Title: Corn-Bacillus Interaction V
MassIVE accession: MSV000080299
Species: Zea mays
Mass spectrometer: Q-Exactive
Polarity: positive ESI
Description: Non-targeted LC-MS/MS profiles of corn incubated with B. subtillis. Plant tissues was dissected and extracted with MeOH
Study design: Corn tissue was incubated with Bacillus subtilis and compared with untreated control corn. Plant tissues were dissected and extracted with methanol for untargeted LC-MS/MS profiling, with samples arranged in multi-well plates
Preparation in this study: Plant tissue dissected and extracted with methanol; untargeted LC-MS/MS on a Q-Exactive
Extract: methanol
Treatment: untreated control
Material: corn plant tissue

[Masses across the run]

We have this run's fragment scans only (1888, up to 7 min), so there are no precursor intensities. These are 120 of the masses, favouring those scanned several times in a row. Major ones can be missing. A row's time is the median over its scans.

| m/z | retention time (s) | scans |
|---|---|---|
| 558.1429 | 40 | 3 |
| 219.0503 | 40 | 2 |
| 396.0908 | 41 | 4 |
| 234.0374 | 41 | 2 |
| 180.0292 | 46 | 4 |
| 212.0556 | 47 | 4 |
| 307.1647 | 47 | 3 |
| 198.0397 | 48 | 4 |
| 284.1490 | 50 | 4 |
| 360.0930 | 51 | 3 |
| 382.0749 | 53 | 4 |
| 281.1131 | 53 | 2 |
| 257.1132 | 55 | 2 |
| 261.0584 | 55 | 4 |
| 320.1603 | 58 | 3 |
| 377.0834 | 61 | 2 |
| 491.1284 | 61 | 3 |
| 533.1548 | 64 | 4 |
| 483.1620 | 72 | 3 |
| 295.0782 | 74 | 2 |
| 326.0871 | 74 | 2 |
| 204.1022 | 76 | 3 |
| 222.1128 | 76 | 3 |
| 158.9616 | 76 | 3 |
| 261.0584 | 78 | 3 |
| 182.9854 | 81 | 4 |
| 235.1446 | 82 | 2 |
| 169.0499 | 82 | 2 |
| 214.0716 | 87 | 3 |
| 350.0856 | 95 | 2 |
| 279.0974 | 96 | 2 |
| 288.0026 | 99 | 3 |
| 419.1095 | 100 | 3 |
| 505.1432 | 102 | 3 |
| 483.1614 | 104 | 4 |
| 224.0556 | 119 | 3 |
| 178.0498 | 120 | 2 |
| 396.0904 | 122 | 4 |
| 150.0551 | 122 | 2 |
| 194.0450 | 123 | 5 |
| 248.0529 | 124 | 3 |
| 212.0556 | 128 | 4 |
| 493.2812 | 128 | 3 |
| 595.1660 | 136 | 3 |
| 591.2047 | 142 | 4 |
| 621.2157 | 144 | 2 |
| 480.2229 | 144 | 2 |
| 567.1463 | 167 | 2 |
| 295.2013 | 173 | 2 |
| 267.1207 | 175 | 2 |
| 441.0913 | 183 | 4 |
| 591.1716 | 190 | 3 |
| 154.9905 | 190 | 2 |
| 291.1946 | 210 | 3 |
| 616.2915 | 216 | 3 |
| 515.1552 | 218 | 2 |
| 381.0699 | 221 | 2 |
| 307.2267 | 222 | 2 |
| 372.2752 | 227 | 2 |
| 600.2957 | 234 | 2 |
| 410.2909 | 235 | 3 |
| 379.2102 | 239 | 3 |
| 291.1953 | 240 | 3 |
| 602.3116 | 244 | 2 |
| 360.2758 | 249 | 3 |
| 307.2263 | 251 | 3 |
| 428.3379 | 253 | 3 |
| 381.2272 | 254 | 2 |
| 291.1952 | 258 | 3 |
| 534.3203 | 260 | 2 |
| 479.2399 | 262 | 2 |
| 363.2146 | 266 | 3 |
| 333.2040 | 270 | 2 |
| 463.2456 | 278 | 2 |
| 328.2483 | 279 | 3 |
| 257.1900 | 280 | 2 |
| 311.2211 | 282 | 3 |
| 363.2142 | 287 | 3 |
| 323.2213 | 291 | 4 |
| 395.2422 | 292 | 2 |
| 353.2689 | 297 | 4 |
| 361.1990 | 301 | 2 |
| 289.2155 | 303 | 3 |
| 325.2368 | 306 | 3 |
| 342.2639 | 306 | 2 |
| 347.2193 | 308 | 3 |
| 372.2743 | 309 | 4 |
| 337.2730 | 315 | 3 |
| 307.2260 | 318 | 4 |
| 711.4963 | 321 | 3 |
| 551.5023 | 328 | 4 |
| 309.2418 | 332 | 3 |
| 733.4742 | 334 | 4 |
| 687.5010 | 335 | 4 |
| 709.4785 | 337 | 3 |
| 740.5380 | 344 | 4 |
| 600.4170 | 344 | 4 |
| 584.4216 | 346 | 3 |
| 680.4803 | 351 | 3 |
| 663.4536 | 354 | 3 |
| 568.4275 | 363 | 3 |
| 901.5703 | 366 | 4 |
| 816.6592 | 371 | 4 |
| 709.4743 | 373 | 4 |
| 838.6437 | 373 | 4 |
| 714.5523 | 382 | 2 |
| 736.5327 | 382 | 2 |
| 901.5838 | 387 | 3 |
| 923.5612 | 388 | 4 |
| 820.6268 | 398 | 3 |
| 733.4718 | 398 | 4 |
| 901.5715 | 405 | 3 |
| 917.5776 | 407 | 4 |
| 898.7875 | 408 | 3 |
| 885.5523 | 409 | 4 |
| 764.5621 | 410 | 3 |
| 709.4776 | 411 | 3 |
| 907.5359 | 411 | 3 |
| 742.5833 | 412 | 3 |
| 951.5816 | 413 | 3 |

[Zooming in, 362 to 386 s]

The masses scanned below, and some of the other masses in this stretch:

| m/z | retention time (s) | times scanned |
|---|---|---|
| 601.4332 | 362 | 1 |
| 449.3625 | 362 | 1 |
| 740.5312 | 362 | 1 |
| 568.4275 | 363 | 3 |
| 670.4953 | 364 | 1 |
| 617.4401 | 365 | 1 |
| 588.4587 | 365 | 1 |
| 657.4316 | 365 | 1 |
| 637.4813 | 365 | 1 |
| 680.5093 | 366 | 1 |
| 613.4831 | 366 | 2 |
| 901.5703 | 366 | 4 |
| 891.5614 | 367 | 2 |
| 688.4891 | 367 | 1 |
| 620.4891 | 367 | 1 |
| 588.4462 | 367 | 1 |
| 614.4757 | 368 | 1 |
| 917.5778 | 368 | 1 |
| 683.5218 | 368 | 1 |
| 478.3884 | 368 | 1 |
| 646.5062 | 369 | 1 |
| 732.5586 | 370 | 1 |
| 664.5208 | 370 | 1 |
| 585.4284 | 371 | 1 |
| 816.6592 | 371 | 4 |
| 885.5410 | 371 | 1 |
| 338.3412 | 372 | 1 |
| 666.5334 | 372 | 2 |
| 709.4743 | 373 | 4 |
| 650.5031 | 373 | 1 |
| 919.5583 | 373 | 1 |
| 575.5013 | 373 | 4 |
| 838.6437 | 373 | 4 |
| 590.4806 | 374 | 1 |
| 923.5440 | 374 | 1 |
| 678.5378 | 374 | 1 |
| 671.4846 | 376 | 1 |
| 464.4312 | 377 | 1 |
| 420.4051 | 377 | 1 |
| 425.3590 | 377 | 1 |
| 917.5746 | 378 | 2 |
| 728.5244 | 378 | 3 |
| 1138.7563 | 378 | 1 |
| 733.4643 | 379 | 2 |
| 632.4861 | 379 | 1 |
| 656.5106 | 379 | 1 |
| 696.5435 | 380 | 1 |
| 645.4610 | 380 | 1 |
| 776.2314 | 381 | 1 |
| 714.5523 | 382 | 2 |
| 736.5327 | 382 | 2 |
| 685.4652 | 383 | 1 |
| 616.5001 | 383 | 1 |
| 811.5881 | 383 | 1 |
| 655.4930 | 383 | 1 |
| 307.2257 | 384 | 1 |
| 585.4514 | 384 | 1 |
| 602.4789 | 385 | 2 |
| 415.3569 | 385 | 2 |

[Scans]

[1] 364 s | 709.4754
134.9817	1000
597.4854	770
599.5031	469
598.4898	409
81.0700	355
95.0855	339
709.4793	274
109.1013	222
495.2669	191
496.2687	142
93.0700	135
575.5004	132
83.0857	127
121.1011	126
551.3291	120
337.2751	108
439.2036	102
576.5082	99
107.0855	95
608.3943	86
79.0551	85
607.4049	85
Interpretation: Ion C38H71NaO8P+, likely [M+Na]+ of C38H71O8P; structure open. Confidence 0.91. Likely class: Glycerophospholipids.
Peak formulas, by exact mass: m/z 79.0551 C6H7+; m/z 81.0700 C6H9+; m/z 83.0857 C6H11+; m/z 93.0700 C7H9+; m/z 95.0855 C7H11+; m/z 107.0855 C8H11+; m/z 109.1013 C8H13+; m/z 121.1011 C9H13+; m/z 134.9817 CH5NaO4P+; m/z 337.2751 C21H37O3+; m/z 598.4898 C37H67NaO4+•; m/z 599.5031 C37H68NaO4+; m/z 709.4793 precursor

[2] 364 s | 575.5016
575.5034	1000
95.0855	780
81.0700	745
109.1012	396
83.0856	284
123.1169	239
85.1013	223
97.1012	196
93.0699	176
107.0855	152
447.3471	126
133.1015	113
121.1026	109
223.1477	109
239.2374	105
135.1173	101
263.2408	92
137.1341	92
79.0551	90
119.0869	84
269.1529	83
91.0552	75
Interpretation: Ranked ion formulas (unconfirmed): C37H67O4+, score 0.61. Assuming C37H67O4+: fragments: 447.3471 C28H47O4+, 239.2374 C16H31O+, 223.1477 C17H19+, 135.1173 C10H15+, 133.1015 C10H13+, 123.1169 C9H15+, 109.1012 C8H13+, 107.0855 C8H11+, 97.1012 C7H13+, 95.0855 C7H11+, 93.0699 C7H9+, 91.0552 C7H7+, 85.1013 C6H13+, 83.0856 C6H11+, 81.0700 C6H9+, 79.0551 C6H7+.

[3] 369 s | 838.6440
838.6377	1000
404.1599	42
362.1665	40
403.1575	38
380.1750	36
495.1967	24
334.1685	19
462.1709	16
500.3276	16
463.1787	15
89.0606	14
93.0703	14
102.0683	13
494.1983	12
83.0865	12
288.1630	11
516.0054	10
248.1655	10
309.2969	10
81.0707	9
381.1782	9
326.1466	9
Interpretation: Ion formula probably C46H89NNaO10+. Another ion of the same compound would help confirm this.

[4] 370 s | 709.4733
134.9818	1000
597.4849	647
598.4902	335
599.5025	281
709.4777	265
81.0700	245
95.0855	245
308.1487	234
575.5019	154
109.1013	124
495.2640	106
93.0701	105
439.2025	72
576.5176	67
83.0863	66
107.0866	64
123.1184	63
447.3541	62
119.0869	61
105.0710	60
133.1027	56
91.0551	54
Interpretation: Ion C38H71NaO8P+, likely [M+Na]+ of C38H71O8P; structure open. Confidence 0.91. Likely class: Glycerophospholipids.
Peak formulas, by exact mass: m/z 81.0700 C6H9+; m/z 83.0863 C6H11+; m/z 91.0551 C7H7+; m/z 93.0701 C7H9+; m/z 95.0855 C7H11+; m/z 105.0710 C8H9+; m/z 107.0866 C8H11+; m/z 109.1013 C8H13+; m/z 134.9818 CH5NaO4P+; m/z 598.4902 C37H67NaO4+•; m/z 599.5025 C37H68NaO4+; m/z 709.4777 precursor

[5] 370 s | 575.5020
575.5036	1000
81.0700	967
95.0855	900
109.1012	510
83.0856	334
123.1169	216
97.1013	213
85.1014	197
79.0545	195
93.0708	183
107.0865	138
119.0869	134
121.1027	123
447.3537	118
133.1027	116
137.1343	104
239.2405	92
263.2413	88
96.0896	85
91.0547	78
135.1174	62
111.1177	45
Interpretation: Small ions: 135.1174 C10H15+, 123.1169 C9H15+, 109.1012 C8H13+, 107.0865 C8H11+, 97.1013 C7H13+, 95.0855 C7H11+, 93.0708 C7H9+, 91.0547 C7H7+, 85.1014 C6H13+, 83.0856 C6H11+, 81.0700 C6H9+, 79.0545 C6H7+.

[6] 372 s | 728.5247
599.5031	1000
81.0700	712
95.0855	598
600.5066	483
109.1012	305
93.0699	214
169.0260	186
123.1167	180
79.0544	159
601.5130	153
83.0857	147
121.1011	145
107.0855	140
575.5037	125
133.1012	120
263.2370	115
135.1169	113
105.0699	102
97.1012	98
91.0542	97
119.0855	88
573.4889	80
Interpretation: [M+NH4]+ of C40H71O8P; probably CCCCCC=CCC=CCCCCCCCC(=O)OCC(COP(=O)(O)OC)OC(=O)CCCCCCCC=CCC=CCCCCC or a near isomer. Confidence 0.72.
Peak formulas, by exact mass: m/z 79.0544 C6H7+; m/z 81.0700 C6H9+; m/z 83.0857 C6H11+; m/z 91.0542 C7H7+; m/z 93.0699 C7H9+; m/z 95.0855 C7H11+; m/z 97.1012 C7H13+; m/z 105.0699 C8H9+; m/z 107.0855 C8H11+; m/z 109.1012 C8H13+; m/z 119.0855 C9H11+; m/z 121.1011 C9H13+; m/z 123.1167 C9H15+; m/z 133.1012 C10H13+; m/z 135.1169 C10H15+; m/z 169.0260 C4H10O5P+; m/z 263.2370 C18H31O+; m/z 573.4889 C37H65O4+; m/z 575.5037 C37H67O4+; m/z 599.5031 C39H67O4+

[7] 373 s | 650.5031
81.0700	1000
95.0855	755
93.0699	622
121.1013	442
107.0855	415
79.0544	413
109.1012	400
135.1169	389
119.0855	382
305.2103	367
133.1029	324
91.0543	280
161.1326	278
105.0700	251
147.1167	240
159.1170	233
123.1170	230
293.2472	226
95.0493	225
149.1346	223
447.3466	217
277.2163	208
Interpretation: Ion formula probably C38H68NO7+. A better scan would help confirm this. Confidence 0.72.
Peak formulas, by exact mass: m/z 79.0544 C6H7+; m/z 81.0700 C6H9+; m/z 91.0543 C7H7+; m/z 93.0699 C7H9+; m/z 95.0493 C6H7O+; m/z 95.0855 C7H11+; m/z 105.0700 C8H9+; m/z 107.0855 C8H11+; m/z 109.1012 C8H13+; m/z 119.0855 C9H11+; m/z 121.1013 C9H13+; m/z 123.1170 C9H15+; m/z 135.1169 C10H15+; m/z 147.1167 C11H15+; m/z 159.1170 C12H15+; m/z 161.1326 C12H17+; m/z 277.2163 C18H29O2+; m/z 293.2472 C19H33O2+; m/z 305.2103 C19H29O3+; m/z 447.3466 C28H47O4+

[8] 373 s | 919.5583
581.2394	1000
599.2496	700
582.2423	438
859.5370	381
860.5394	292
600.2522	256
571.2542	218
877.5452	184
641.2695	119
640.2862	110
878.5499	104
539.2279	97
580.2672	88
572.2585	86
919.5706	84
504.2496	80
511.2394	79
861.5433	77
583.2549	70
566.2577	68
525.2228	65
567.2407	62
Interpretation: Ion formula probably C55H75N4O8+. A better scan would help confirm this. Confidence 0.65.
Peak formulas, by exact mass: m/z 511.2394 C35H31N2O2+; m/z 525.2228 C28H33N2O8+; m/z 539.2279 C31H31N4O5+; m/z 566.2577 C35H36NO6+; m/z 571.2542 C32H35N4O6+; m/z 581.2394 C33H33N4O6+; m/z 583.2549 C33H35N4O6+; m/z 599.2496 C33H35N4O7+; m/z 640.2862 C38H42NO8+; m/z 641.2695 C36H39N3O8+•; m/z 859.5370 C53H71N4O6+; m/z 877.5452 C53H73N4O7+

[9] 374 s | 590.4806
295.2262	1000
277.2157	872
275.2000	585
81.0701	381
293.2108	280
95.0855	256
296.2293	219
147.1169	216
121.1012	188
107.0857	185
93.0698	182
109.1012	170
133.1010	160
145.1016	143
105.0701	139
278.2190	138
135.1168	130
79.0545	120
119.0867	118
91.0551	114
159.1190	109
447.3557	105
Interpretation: Ion C36H64NO5+, likely [M+NH4]+ of C36H60O5; structure open. A better scan would help confirm this. Confidence 0.81.
Peak formulas, by exact mass: m/z 79.0545 C6H7+; m/z 81.0701 C6H9+; m/z 91.0551 C7H7+; m/z 93.0698 C7H9+; m/z 95.0855 C7H11+; m/z 105.0701 C8H9+; m/z 107.0857 C8H11+; m/z 109.1012 C8H13+; m/z 119.0867 C9H11+; m/z 121.1012 C9H13+; m/z 133.1010 C10H13+; m/z 135.1168 C10H15+; m/z 145.1016 C11H13+; m/z 147.1169 C11H15+; m/z 275.2000 C18H27O2+; m/z 277.2157 C18H29O2+; m/z 293.2108 C18H29O3+; m/z 295.2262 C18H31O3+

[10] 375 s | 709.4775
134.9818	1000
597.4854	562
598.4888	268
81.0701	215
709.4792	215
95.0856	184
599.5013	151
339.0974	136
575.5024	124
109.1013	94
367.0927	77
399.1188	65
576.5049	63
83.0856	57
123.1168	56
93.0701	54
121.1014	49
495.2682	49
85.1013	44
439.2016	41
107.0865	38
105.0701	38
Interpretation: Ion C38H71NaO8P+, likely [M+Na]+ of C38H71O8P; structure open. Confidence 0.94. Likely class: Glycerophospholipids.
Candidates for C38H71O8P [M+Na]+, with the chance of each: CCCCCC=CCC=CCCCCCCCC(=O)OC(COC(=O)CCCCCCCCCCCCCCC)COP(=O)(O)OC, p=18%; CCCCCCC=CCC=CCCCCCCCC(=O)OC(COC(=O)CCCCCCCCCCCCCC)COP(=O)(O)OC, p=4%; CCCCC=CCC=CCCCCCCCC(=O)OC(COC(=O)CCCCCCCCCCCCCCCC)COP(=O)(O)OC, p=3%; CCCCCC=CCC=CCCCCCCCCCC(=O)OC(COC(=O)CCCCCCCCCCCCC)COP(=O)(O)OC, p=3%; CCCCCC=CCC=CCCCCCCCC(=O)OCC(COP(=O)(O)OC)OC(=O)CCCCCCCCCCCCCCC (in silico), p=3%; something else, p=69%
Peak formulas, by exact mass: m/z 81.0701 C6H9+; m/z 83.0856 C6H11+; m/z 85.1013 C6H13+; m/z 93.0701 C7H9+; m/z 95.0856 C7H11+; m/z 109.1013 C8H13+; m/z 121.1014 C9H13+; m/z 123.1168 C9H15+; m/z 134.9818 CH5NaO4P+; m/z 399.1188 C16H25NaO8P+; m/z 599.5013 C37H68NaO4+; m/z 709.4792 precursor

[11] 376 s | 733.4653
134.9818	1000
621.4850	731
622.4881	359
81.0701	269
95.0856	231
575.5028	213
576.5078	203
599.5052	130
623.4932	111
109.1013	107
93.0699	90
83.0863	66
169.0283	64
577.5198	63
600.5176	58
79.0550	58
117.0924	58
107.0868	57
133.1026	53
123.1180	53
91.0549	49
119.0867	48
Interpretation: Small ions: 123.1180 C9H15+, 109.1013 C8H13+, 95.0856 C7H11+, 93.0699 C7H9+, 83.0863 C6H11+, 81.0701 C6H9+, 79.0550 C6H7+.

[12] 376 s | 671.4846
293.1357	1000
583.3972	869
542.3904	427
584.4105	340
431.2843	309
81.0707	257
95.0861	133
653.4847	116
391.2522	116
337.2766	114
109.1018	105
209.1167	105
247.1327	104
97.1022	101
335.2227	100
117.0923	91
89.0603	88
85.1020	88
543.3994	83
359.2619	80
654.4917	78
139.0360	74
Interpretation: Ion formula probably C39H68NaO7+. Confidence 0.62.
Peak formulas, by exact mass: m/z 81.0707 C6H9+; m/z 85.1020 C6H13+; m/z 95.0861 C7H11+; m/z 97.1022 C7H13+; m/z 109.1018 C8H13+; m/z 117.0923 C6H13O2+; m/z 139.0360 C5H8NaO3+; m/z 209.1167 C12H17O3+; m/z 247.1327 C15H19O3+; m/z 293.1357 C14H22NaO5+; m/z 335.2227 C20H31O4+; m/z 542.3904 C32H55NaO5+•; m/z 543.3994 C32H56NaO5+; m/z 583.3972 C34H56NaO6+

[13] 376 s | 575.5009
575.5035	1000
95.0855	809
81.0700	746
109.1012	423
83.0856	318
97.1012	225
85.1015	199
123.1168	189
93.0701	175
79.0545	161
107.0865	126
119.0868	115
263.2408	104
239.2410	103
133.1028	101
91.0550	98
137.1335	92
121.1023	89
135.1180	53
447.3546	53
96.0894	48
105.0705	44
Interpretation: Small ions: 137.1335 C10H17+, 135.1180 C10H15+, 123.1168 C9H15+, 121.1023 C9H13+, 109.1012 C8H13+, 107.0865 C8H11+, 105.0705 C8H9+, 97.1012 C7H13+, 95.0855 C7H11+, 93.0701 C7H9+, 91.0550 C7H7+, 85.1015 C6H13+, 83.0856 C6H11+, 81.0700 C6H9+, 79.0545 C6H7+. Ranked ion formulas (unconfirmed): C37H67O4+, score 0.47.

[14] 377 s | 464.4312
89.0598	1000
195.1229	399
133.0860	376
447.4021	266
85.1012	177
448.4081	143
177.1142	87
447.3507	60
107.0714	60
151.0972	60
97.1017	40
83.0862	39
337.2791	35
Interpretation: [M+NH4]+ of C26H54O5; a weak lead is 2-[2-[2-(2-octadecoxyethoxy)ethoxy]ethoxy]ethanol, CCCCCCCCCCCCCCCCCCOCCOCCOCCOCCO or something close to it. Confidence 0.69. Likely class: Organooxygen compounds.
Peak formulas, by exact mass: m/z 85.1012 C6H13+; m/z 97.1017 C7H13+; m/z 107.0714 C4H11O3+; m/z 151.0972 C6H15O4+; m/z 195.1229 C8H19O5+; m/z 447.4021 C26H55O5+

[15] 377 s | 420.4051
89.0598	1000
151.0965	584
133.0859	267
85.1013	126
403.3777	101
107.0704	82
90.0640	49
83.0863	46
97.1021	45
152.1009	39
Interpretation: [M+NH4]+ of C24H50O4; a weak lead is 2-[2-(2-octadecoxyethoxy)ethoxy]ethanol, CCCCCCCCCCCCCCCCCCOCCOCCOCCO or something close to it. Confidence 0.66. Likely class: Organooxygen compounds.
Peak formulas, by exact mass: m/z 83.0863 C6H11+; m/z 85.1013 C6H13+; m/z 97.1021 C7H13+; m/z 107.0704 C4H11O3+; m/z 151.0965 C6H15O4+; m/z 403.3777 C24H51O4+

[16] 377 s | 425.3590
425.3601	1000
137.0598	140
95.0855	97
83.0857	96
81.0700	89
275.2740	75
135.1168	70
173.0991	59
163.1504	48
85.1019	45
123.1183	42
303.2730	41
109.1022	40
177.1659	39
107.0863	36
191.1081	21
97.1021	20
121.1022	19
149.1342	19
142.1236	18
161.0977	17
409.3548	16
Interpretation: Appears at about the same time as scan 15, and together they fit one molecule, C24H50O4, as [M+NH4]+ there and [M+Na]+ here. From this scan alone: Small ions: 142.1236 C8H16NO+, 135.1168 C10H15+, 121.1022 C9H13+, 109.1022 C8H13+, 107.0863 C8H11+, 97.1021 C7H13+, 95.0855 C7H11+, 85.1019 C6H13+, 83.0857 C6H11+, 81.0700 C6H9+.

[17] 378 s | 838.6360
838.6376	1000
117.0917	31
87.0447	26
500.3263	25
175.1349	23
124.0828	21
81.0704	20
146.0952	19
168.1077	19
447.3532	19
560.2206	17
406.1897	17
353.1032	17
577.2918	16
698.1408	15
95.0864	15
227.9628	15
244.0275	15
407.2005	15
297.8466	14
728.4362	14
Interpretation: Ion formula probably C46H89NNaO10+. Another ion of the same compound would help confirm this.

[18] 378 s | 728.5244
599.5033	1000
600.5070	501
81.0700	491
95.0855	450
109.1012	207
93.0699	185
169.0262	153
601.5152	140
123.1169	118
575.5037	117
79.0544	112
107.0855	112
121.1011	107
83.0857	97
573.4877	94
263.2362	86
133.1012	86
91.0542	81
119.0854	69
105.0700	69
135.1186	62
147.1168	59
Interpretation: Ion formula probably C40H75NO8P+. Confidence 0.85.
Peak formulas, by exact mass: m/z 79.0544 C6H7+; m/z 81.0700 C6H9+; m/z 83.0857 C6H11+; m/z 91.0542 C7H7+; m/z 93.0699 C7H9+; m/z 95.0855 C7H11+; m/z 105.0700 C8H9+; m/z 107.0855 C8H11+; m/z 109.1012 C8H13+; m/z 119.0854 C9H11+; m/z 121.1011 C9H13+; m/z 123.1169 C9H15+; m/z 133.1012 C10H13+; m/z 147.1168 C11H15+; m/z 169.0262 C4H10O5P+; m/z 263.2362 C18H31O+; m/z 573.4877 C37H65O4+; m/z 575.5037 C37H67O4+; m/z 599.5033 C39H67O4+; m/z 600.5070 C35H71NO4P+

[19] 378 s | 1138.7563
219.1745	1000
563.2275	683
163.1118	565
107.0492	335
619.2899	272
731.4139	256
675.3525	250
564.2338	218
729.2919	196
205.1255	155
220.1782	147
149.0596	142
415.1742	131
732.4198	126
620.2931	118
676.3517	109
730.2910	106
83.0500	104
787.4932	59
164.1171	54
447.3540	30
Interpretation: Ion formula probably C69H104NO12+. Confidence 0.55.
Candidates for C69H100O12 [M+NH4]+, with the chance of each: CC(C)(C)c1cc(CCC(=O)OC(OC(=O)CCc2cc(C(C)(C)C)c(O)c(C(C)(C)C)c2)(OC(=O)CCc2cc(C(C)(C)C)c(O)c(C(C)(C)C)c2)OC(=O)CCc2cc(C(C)(C)C)c(O)c(C(C)(C)C)c2)cc(C(C)(C)C)c1O, p=11%; CC(C)(C)c1cc(CCC(=O)OCC(COC(=O)CCc2cc(C(C)(C)C)c(O)c(C(C)(C)C)c2)(COC(=O)CCc2cc(C(C)(C)C)c(O)c(C(C)(C)C)c2)COC(=O)CCc2cc(C(C)(C)C)c(O)c(C(C)(C)C)c2)ccc1O, p=9%; something else, p=80%
Peak formulas, by exact mass: m/z 83.0500 C5H7O+; m/z 107.0492 C7H7O+; m/z 149.0596 C9H9O2+; m/z 163.1118 C11H15O+; m/z 219.1745 C15H23O+; m/z 415.1742 C23H27O7+; m/z 675.3525 C40H51O9+; m/z 676.3517 C39H50NO9+; m/z 729.2919 C41H45O12+; m/z 730.2910 C40H44NO12+; m/z 731.4139 C44H59O9+

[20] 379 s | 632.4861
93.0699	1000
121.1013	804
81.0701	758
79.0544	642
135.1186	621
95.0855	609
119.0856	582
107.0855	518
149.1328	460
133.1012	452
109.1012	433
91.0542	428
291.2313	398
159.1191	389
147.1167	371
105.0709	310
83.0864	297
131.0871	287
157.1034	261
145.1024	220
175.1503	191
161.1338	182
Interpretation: Best formula C38H65NO6 as [M+H]+; not identified further.
Peak formulas, by exact mass: m/z 79.0544 C6H7+; m/z 81.0701 C6H9+; m/z 83.0864 C6H11+; m/z 91.0542 C7H7+; m/z 93.0699 C7H9+; m/z 95.0855 C7H11+; m/z 105.0709 C8H9+; m/z 107.0855 C8H11+; m/z 109.1012 C8H13+; m/z 119.0856 C9H11+; m/z 121.1013 C9H13+; m/z 133.1012 C10H13+; m/z 145.1024 C11H13+; m/z 147.1167 C11H15+; m/z 149.1328 C11H17+; m/z 291.2313 C19H31O2+

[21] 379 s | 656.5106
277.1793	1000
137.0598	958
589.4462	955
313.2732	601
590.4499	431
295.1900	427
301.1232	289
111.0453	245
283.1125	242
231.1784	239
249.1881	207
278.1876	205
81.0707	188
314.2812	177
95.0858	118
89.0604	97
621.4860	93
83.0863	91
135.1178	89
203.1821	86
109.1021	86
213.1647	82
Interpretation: Ion C37H70NO8+, likely [M+NH4]+ of C37H66O8; structure open. Confidence 0.80.
Peak formulas, by exact mass: m/z 81.0707 C6H9+; m/z 83.0863 C6H11+; m/z 95.0858 C7H11+; m/z 109.1021 C8H13+; m/z 135.1178 C10H15+; m/z 137.0598 C8H9O2+; m/z 213.1647 C16H21+; m/z 277.1793 C17H25O3+; m/z 278.1876 C17H26O3+•; m/z 295.1900 C17H27O4+; m/z 313.2732 C19H37O3+; m/z 589.4462 C36H61O6+

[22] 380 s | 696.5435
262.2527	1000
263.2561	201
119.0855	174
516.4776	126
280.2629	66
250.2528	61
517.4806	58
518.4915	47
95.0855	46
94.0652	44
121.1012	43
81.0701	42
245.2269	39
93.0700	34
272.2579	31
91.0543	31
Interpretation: A weak lead: HexCer 34:3;O2, C40H73NO8, [M+H]+. Confidence 0.55.
Peak formulas, by exact mass: m/z 81.0701 C6H9+; m/z 94.0652 C6H8N+; m/z 95.0855 C7H11+; m/z 119.0855 C9H11+; m/z 121.1012 C9H13+; m/z 250.2528 C17H32N+; m/z 262.2527 C18H32N+; m/z 280.2629 C18H34NO+; m/z 516.4776 C34H62NO2+; m/z 518.4915 C34H64NO2+

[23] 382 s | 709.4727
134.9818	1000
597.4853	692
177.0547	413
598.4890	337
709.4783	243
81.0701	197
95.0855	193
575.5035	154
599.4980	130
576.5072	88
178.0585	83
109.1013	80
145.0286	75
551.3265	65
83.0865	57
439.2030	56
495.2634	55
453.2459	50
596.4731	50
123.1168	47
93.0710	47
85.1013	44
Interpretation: [M+Na]+ of C38H71O8P; probably CCCCCC=CCC=CCCCCCCCC(=O)OC(COC(=O)CCCCCCCCCCCCCCC)COP(=O)(O)OC or a near isomer. Confidence 0.89. Likely class: Glycerophospholipids.
Candidates for C38H71O8P [M+Na]+, with the chance of each: CCCCCC=CCC=CCCCCCCCC(=O)OC(COC(=O)CCCCCCCCCCCCCCC)COP(=O)(O)OC, p=13%; CCCCCC=CCC=CCCCCCCCCCC(=O)OC(COC(=O)CCCCCCCCCCCCC)COP(=O)(O)OC, p=4%; CCCCCCC=CCC=CCCCCCCCC(=O)OC(COC(=O)CCCCCCCCCCCCCC)COP(=O)(O)OC, p=4%; something else, p=79%
Peak formulas, by exact mass: m/z 81.0701 C6H9+; m/z 83.0865 C6H11+; m/z 85.1013 C6H13+; m/z 93.0710 C7H9+; m/z 95.0855 C7H11+; m/z 109.1013 C8H13+; m/z 123.1168 C9H15+; m/z 134.9818 CH5NaO4P+; m/z 145.0286 C9H5O2+; m/z 177.0547 C10H9O3+; m/z 599.4980 C37H68NaO4+; m/z 709.4783 precursor

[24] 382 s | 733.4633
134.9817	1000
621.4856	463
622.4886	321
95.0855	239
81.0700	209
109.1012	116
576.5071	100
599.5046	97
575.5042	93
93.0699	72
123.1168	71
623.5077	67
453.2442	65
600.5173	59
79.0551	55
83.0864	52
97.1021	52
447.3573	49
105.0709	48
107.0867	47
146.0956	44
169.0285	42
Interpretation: Small ions: 123.1168 C9H15+, 109.1012 C8H13+, 97.1021 C7H13+, 95.0855 C7H11+, 93.0699 C7H9+, 83.0864 C6H11+, 81.0700 C6H9+, 79.0551 C6H7+.

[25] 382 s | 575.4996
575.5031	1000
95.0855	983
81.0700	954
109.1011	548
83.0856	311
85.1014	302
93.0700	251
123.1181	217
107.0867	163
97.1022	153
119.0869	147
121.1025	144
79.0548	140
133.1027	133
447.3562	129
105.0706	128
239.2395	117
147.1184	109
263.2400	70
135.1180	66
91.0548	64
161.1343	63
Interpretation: Small ions: 135.1180 C10H15+, 109.1011 C8H13+, 107.0867 C8H11+, 105.0706 C8H9+, 97.1022 C7H13+, 95.0855 C7H11+, 93.0700 C7H9+, 91.0548 C7H7+, 85.1014 C6H13+, 83.0856 C6H11+, 81.0700 C6H9+, 79.0548 C6H7+.

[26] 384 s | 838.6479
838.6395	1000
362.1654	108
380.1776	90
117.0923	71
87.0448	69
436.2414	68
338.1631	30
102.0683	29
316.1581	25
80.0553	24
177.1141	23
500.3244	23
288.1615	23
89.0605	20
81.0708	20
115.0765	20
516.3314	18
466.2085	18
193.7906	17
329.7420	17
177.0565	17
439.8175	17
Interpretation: Small ions: 115.0765 C6H11O2+, 89.0605 C4H9O2+, 87.0448 C4H7O2+, 81.0708 C6H9+. Possible markers: 89.0605 (polyethylene glycol unit).

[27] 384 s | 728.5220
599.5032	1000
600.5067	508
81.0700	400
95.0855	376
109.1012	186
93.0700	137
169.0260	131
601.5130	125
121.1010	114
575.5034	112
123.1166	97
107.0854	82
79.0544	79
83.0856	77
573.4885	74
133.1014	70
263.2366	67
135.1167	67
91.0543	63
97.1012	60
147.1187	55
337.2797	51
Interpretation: [M+NH4]+ of C40H71O8P; probably CCCCCC=CCC=CCCCCCCCC(=O)OCC(COP(=O)(O)OC)OC(=O)CCCCCCCC=CCC=CCCCCC or a near isomer. Confidence 0.72.
Peak formulas, by exact mass: m/z 79.0544 C6H7+; m/z 81.0700 C6H9+; m/z 83.0856 C6H11+; m/z 91.0543 C7H7+; m/z 93.0700 C7H9+; m/z 95.0855 C7H11+; m/z 97.1012 C7H13+; m/z 107.0854 C8H11+; m/z 109.1012 C8H13+; m/z 121.1010 C9H13+; m/z 123.1166 C9H15+; m/z 133.1014 C10H13+; m/z 135.1167 C10H15+; m/z 169.0260 C4H10O5P+; m/z 263.2366 C18H31O+; m/z 573.4885 C37H65O4+; m/z 575.5034 C37H67O4+; m/z 599.5032 C39H67O4+

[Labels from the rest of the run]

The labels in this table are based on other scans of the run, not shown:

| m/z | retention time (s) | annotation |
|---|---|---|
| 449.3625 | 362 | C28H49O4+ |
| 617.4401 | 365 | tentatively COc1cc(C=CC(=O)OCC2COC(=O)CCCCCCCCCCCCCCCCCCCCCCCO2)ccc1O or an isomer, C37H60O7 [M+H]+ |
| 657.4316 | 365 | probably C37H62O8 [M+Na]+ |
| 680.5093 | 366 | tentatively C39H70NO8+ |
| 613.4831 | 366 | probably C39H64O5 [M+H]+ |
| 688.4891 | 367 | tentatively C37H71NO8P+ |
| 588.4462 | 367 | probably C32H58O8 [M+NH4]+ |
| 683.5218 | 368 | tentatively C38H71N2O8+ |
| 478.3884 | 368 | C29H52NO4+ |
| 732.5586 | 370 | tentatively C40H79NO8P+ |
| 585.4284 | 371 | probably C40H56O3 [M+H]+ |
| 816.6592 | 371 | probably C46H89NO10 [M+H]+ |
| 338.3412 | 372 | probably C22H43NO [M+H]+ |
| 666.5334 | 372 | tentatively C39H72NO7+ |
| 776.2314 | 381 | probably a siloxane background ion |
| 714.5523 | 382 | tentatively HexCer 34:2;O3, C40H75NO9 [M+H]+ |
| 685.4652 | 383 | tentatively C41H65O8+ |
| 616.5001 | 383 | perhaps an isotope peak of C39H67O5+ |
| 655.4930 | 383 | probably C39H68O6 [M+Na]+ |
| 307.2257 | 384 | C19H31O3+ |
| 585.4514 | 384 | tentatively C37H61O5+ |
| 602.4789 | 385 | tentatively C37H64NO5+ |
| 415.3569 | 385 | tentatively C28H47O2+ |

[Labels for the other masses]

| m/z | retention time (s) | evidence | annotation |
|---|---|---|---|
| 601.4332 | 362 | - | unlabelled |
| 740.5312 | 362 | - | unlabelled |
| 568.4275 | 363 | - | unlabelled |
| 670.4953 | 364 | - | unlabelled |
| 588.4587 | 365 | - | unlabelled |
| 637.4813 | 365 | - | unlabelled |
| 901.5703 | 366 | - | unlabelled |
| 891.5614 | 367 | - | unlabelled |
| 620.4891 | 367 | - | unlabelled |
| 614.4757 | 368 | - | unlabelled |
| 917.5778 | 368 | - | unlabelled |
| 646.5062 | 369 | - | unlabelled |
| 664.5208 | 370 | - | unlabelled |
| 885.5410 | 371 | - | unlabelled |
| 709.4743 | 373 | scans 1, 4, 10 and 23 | likely CCCCCC=CCC=CCCCCCCCC(=O)OC(COC(=O)CCCCCCCCCCCCCCC)COP(=O)(O)OC or an isomer, C38H71O8P [M+Na]+ |
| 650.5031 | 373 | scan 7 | tentatively C38H68NO7+ |
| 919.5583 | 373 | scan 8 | tentatively C55H75N4O8+ |
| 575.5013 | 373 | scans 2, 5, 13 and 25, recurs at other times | unlabelled (perhaps background, or a peak's tail) |
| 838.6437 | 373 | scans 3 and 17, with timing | probably [M+Na]+ of the molecule that gives 816.6592 (C46H89NO10) |
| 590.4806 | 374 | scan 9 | probably C36H60O5 [M+NH4]+ |
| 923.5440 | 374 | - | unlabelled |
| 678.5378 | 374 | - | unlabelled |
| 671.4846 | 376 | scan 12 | tentatively C39H68NaO7+ |
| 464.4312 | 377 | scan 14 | tentatively 2-[2-[2-(2-octadecoxyethoxy)ethoxy]ethoxy]ethanol or an isomer, C26H54O5 [M+NH4]+, usually a lab contaminant |
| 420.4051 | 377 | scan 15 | tentatively 2-[2-(2-octadecoxyethoxy)ethoxy]ethanol or an isomer, C24H50O4 [M+NH4]+, usually a lab contaminant |
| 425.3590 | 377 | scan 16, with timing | probably [M+Na]+ of the molecule that gives 420.4051 (tentatively 2-[2-(2-octadecoxyethoxy)ethoxy]ethanol or an isomer), usually a lab contaminant |
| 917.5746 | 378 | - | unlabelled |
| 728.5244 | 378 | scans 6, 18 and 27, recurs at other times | likely CCCCCC=CCC=CCCCCCCCC(=O)OCC(COP(=O)(O)OC)OC(=O)CCCCCCCC=CCC=CCCCCC or an isomer, C40H71O8P [M+NH4]+ (perhaps background, or a peak's tail) |
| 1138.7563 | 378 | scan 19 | tentatively C69H104NO12+ |
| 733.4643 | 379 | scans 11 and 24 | unlabelled |
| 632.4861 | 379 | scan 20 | probably C38H65NO6 [M+H]+ |
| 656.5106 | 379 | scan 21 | probably C37H66O8 [M+NH4]+ |
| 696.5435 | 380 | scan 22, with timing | tentatively HexCer 34:3;O2, C40H73NO8 [M+H]+, though it may just be [M+H-H2O]+ of the molecule that gives 714.5523 (tentatively HexCer 34:2;O3) |
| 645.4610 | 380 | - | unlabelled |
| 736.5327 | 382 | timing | probably [M+Na]+ of the molecule that gives 714.5523 (tentatively HexCer 34:2;O3) |
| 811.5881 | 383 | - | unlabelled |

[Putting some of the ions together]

- At 371 s, 2 masses probably come from one molecule, C46H89NO10: 816.6592 [M+H]+ and 838.6437 [M+Na]+.
- At 377 s, 2 masses probably come from one molecule, tentatively 2-[2-(2-octadecoxyethoxy)ethoxy]ethanol or an isomer (C24H50O4), usually a lab contaminant: 420.4051 [M+NH4]+ and 425.3590 [M+Na]+.
- At 382 s, 2 masses probably come from one molecule, tentatively HexCer 34:2;O3 (C40H75NO9): 714.5523 [M+H]+ and 736.5327 [M+Na]+.